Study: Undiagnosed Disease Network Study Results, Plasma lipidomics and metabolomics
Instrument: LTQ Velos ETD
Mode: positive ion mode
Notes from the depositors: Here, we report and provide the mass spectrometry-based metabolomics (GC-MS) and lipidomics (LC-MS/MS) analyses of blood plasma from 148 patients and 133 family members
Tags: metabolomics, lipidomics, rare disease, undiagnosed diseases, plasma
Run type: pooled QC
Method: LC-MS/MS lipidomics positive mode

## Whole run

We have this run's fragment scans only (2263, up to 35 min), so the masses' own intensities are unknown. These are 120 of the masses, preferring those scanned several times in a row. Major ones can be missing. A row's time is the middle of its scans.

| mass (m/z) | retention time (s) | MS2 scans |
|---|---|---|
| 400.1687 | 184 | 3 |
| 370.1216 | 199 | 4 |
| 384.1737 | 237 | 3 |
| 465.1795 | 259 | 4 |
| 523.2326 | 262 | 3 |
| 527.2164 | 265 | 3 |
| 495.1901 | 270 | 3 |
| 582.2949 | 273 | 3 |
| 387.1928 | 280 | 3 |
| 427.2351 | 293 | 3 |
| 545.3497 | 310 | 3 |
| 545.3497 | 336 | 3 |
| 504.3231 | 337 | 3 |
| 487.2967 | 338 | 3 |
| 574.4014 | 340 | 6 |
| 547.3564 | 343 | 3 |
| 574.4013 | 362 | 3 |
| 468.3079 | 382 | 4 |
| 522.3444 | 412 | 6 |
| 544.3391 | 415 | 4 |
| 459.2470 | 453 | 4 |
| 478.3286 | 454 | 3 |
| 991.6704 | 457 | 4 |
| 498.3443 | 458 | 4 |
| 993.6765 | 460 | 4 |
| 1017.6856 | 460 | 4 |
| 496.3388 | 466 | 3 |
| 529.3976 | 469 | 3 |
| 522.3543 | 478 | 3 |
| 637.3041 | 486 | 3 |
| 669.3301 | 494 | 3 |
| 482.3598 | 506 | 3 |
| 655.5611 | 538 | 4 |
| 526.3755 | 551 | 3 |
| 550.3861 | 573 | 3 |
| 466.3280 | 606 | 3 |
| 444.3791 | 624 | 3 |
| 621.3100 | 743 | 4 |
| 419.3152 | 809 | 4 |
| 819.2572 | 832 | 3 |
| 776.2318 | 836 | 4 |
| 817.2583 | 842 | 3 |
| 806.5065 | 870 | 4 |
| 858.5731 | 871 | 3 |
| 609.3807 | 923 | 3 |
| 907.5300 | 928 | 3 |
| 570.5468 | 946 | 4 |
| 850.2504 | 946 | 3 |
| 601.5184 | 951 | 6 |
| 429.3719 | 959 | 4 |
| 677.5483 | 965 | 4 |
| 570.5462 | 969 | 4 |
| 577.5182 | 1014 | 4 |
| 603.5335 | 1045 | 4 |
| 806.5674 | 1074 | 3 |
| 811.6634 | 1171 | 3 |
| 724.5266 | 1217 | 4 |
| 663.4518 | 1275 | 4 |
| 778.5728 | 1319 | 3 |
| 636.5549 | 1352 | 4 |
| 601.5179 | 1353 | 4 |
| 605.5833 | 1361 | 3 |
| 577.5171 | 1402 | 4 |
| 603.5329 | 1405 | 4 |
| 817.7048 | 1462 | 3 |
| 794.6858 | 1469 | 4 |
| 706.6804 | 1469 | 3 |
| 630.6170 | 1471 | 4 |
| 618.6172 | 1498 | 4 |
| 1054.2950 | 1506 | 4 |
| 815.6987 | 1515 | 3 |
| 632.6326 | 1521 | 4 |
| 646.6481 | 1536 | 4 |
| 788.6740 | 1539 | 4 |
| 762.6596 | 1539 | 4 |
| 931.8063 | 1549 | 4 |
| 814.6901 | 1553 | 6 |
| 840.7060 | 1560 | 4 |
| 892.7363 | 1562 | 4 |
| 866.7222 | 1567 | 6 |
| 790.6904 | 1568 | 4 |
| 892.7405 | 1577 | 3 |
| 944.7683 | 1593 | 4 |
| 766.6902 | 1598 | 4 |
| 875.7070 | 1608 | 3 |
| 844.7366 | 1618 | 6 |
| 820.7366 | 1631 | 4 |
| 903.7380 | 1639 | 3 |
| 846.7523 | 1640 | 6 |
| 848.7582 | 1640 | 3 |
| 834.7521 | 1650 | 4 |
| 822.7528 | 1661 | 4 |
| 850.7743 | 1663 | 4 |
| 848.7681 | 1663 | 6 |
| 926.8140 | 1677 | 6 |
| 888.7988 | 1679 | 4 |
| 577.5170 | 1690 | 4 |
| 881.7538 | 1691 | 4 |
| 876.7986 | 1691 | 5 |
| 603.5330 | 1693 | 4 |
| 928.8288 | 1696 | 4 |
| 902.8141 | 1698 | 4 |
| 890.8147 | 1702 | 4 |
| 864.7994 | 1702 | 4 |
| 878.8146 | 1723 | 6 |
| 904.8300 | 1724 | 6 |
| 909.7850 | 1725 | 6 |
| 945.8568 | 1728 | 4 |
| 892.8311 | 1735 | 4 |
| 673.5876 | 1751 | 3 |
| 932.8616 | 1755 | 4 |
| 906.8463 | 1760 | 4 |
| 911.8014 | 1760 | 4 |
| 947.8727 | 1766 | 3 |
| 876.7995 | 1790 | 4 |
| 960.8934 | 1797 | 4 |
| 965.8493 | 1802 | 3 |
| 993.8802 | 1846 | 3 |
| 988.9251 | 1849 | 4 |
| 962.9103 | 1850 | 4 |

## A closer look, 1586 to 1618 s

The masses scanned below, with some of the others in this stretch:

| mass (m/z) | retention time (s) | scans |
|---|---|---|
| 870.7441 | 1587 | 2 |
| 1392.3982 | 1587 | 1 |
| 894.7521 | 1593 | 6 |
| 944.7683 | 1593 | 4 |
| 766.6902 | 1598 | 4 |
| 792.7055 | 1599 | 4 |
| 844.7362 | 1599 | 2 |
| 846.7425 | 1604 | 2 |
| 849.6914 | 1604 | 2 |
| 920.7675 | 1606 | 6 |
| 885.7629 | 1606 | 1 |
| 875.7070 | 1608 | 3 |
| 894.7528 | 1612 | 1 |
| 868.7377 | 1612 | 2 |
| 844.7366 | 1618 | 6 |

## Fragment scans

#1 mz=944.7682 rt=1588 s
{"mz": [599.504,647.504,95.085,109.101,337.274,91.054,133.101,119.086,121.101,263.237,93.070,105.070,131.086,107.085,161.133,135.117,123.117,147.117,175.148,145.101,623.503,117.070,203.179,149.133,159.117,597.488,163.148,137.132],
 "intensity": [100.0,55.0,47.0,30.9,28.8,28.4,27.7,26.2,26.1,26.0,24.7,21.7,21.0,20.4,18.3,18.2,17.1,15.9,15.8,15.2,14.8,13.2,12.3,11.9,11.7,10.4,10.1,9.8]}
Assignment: [M+NH4]+ of TG 58:10, C61H98O6 (rule-based lipid annotation). Sum composition; the individual chains are not resolved.
Fragment ions:
647.504 C43H67O4+
623.503 C41H67O4+
599.504 C39H67O4+
597.488 C39H65O4+
337.274 C21H37O3+
263.237 C18H31O+
203.179 C15H23+
175.148 C13H19+
163.148 C12H19+
161.133 C12H17+
159.117 C12H15+
149.133 C11H17+
147.117 C11H15+
145.101 C11H13+
137.132 C10H17+
135.117 C10H15+
133.101 C10H13+
131.086 C10H11+
123.117 C9H15+
121.101 C9H13+
119.086 C9H11+
117.070 C9H9+
109.101 C8H13+
107.085 C8H11+
105.070 C8H9+
95.085 C7H11+
93.070 C7H9+
91.054 C7H7+

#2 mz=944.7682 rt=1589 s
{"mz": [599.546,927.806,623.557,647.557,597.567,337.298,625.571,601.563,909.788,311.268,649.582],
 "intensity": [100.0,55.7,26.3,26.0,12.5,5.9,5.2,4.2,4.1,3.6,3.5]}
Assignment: Best ion formula, uncertain: C61H102NO6+.
Fragment ions:
625.571 C46H73+
623.557 C46H71+

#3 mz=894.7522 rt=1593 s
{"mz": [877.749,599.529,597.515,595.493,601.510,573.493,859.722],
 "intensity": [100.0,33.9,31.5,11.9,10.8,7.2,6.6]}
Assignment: Best ion formula, uncertain: C57H100NO6+.
Fragment ions:
877.749 C57H99NO5+•
599.529 C39H69NO3+•
595.493 C36H67O6+

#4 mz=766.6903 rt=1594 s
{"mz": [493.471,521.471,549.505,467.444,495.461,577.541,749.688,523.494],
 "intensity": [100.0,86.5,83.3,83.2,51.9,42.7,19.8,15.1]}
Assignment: Best ion formula, uncertain: C47H92NO6+.

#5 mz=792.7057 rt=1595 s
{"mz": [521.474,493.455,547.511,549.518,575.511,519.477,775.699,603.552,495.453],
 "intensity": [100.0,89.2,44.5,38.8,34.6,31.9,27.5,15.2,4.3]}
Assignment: Best ion formula, uncertain: C49H94NO6+.

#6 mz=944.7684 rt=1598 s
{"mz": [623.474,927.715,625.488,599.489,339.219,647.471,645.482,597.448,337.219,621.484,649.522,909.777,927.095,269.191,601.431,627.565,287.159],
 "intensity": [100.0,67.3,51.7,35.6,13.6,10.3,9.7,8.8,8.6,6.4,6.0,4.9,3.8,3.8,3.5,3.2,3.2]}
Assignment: Best ion formula, uncertain: C61H102NO6+. Some main peaks are unassigned, so the spectrum may be mixed.

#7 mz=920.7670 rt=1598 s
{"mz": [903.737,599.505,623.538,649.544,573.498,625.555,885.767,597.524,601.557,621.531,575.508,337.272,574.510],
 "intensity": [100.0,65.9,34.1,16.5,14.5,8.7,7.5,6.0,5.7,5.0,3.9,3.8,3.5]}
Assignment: Best ion formula, uncertain: C59H102NO6+.
Fragment ions:
649.544 C43H71NO3+•
625.555 C42H73O3+
623.538 C42H71O3+
601.557 C40H73O3+
597.524 C40H69O3+

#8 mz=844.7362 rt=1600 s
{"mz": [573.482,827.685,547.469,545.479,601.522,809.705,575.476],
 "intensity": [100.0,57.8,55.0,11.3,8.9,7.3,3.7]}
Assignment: Ion formula C53H98NO6+; adduct and structure open.

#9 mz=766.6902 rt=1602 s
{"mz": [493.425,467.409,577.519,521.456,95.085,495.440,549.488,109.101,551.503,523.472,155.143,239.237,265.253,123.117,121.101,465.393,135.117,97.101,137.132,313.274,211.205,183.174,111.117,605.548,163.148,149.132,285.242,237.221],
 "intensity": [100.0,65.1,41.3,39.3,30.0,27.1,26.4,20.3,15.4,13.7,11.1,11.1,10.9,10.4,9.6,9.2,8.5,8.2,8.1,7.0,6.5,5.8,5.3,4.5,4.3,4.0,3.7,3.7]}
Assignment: Level 3: TG 44:1 | C47H88O6 | [M+NH4]+.
Fragment ions:
605.548 C39H73O4+ loss of C8H19NO2
577.519 C37H69O4+ loss of C10H23NO2
551.503 C35H67O4+
549.488 C35H65O4+
523.472 C33H63O4+
521.456 C33H61O4+
495.440 C31H59O4+
493.425 C31H57O4+
467.409 C29H55O4+
465.393 C29H53O4+
313.274 C19H37O3+
265.253 C18H33O+
239.237 C16H31O+
211.205 C14H27O+
183.174 C12H23O+
163.148 C12H19+
155.143 C10H19O+
149.132 C11H17+
137.132 C10H17+
135.117 C10H15+
123.117 C9H15+
121.101 C9H13+
111.117 C8H15+
109.101 C8H13+
97.101 C7H13+
95.085 C7H11+

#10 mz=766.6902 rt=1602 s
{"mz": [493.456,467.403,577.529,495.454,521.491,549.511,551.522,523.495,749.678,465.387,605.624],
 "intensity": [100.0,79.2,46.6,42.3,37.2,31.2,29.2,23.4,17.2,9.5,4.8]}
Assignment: Ion formula C47H92NO6+; adduct and structure open. Some main peaks are unassigned, so the spectrum may be mixed.

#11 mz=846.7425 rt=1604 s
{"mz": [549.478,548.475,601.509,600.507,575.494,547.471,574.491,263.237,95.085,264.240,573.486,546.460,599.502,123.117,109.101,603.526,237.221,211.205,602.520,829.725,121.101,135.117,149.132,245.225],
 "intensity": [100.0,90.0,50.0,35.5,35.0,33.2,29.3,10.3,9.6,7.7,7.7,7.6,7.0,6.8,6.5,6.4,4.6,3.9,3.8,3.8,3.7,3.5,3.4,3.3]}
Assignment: Ion formula C53H98NO6+; adduct and structure open. The selected precursor is its M+2 isotope peak.

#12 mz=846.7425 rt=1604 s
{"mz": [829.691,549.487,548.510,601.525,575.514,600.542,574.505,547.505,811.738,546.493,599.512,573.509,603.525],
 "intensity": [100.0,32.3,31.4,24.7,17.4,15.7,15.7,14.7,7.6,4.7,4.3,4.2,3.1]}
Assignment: Best ion formula, uncertain: C53H98NO6+. The selected precursor is its M+2 isotope peak.

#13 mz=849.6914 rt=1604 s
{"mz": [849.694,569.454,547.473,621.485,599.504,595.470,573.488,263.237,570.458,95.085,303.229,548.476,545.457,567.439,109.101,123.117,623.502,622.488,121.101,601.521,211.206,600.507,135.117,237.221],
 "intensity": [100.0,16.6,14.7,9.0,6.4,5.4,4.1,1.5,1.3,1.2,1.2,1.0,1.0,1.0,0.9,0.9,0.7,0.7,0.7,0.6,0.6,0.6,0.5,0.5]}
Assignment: Best ion formula, uncertain: C53H94NaO6+.
Fragment ions:
849.694 precursor
621.485 C39H66NaO4+
599.504 C39H67O4+
573.488 C37H65O4+
547.473 C35H63O4+
545.457 C35H61O4+
303.229 C18H32NaO2+
263.237 C18H31O+
123.117 C9H15+
121.101 C9H13+
109.101 C8H13+
95.085 C7H11+

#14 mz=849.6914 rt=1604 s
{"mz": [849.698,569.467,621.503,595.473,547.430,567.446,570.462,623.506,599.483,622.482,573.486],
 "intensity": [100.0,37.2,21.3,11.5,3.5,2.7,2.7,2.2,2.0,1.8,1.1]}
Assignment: Ion formula C53H94NaO6+; adduct and structure open. A better scan would help confirm this.

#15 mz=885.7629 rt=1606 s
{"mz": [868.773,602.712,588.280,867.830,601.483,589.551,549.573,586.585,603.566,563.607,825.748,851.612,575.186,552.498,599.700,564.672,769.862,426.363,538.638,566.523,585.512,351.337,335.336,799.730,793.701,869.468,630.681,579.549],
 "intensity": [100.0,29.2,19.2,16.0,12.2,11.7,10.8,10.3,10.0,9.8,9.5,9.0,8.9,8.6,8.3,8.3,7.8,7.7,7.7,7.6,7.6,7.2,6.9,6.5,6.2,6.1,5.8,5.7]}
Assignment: Best ion formula, uncertain: C55H101N2O6+. This ion alone may not settle the call.

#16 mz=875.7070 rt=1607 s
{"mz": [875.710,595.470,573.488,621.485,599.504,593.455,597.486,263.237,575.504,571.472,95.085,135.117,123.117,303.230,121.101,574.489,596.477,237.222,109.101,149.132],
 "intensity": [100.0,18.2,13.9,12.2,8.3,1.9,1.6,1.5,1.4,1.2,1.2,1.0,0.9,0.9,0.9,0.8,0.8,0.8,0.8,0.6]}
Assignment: Best ion formula, uncertain: C55H96NaO6+.
Fragment ions:
875.710 precursor
599.504 C39H67O4+
575.504 C37H67O4+
573.488 C37H65O4+
303.230 C18H32NaO2+
263.237 C18H31O+
237.222 C16H29O+
135.117 C10H15+
123.117 C9H15+
121.101 C9H13+
109.101 C8H13+
95.085 C7H11+

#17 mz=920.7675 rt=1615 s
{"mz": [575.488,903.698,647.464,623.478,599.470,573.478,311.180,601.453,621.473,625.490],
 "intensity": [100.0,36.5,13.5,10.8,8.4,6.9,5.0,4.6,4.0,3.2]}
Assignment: Best ion formula, uncertain: C59H102NO6+.
Fragment ions:
575.488 C36H65NO4+•
311.180 C24H23+

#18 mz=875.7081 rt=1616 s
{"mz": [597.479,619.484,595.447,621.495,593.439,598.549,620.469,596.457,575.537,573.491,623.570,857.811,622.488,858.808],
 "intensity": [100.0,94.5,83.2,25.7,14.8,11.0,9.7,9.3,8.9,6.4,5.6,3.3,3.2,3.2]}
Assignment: Best ion formula, uncertain: C55H96NaO6+. A better scan would help confirm this.

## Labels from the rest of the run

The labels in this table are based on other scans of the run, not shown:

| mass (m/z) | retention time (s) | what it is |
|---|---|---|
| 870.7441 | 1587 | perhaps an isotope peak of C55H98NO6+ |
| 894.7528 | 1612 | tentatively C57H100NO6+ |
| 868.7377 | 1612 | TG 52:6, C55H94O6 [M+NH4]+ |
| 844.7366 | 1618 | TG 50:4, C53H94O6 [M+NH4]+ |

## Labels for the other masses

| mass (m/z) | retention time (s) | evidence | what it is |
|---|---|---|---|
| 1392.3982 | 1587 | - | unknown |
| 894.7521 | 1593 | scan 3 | tentatively C57H100NO6+ |
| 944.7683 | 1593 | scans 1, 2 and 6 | TG 58:10, C61H98O6 [M+NH4]+ |
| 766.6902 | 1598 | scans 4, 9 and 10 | TG 44:1, C47H88O6 [M+NH4]+ |
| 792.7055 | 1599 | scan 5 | tentatively C49H94NO6+ |
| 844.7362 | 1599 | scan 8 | probably C53H98NO6+ |
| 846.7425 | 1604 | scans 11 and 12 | perhaps an isotope peak of C53H98NO6+ |
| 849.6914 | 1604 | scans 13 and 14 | tentatively C53H94NaO6+ |
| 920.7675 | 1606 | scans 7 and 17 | tentatively C59H102NO6+ |
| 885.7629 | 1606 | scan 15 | tentatively C55H101N2O6+ |
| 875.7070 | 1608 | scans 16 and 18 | tentatively C55H96NaO6+ |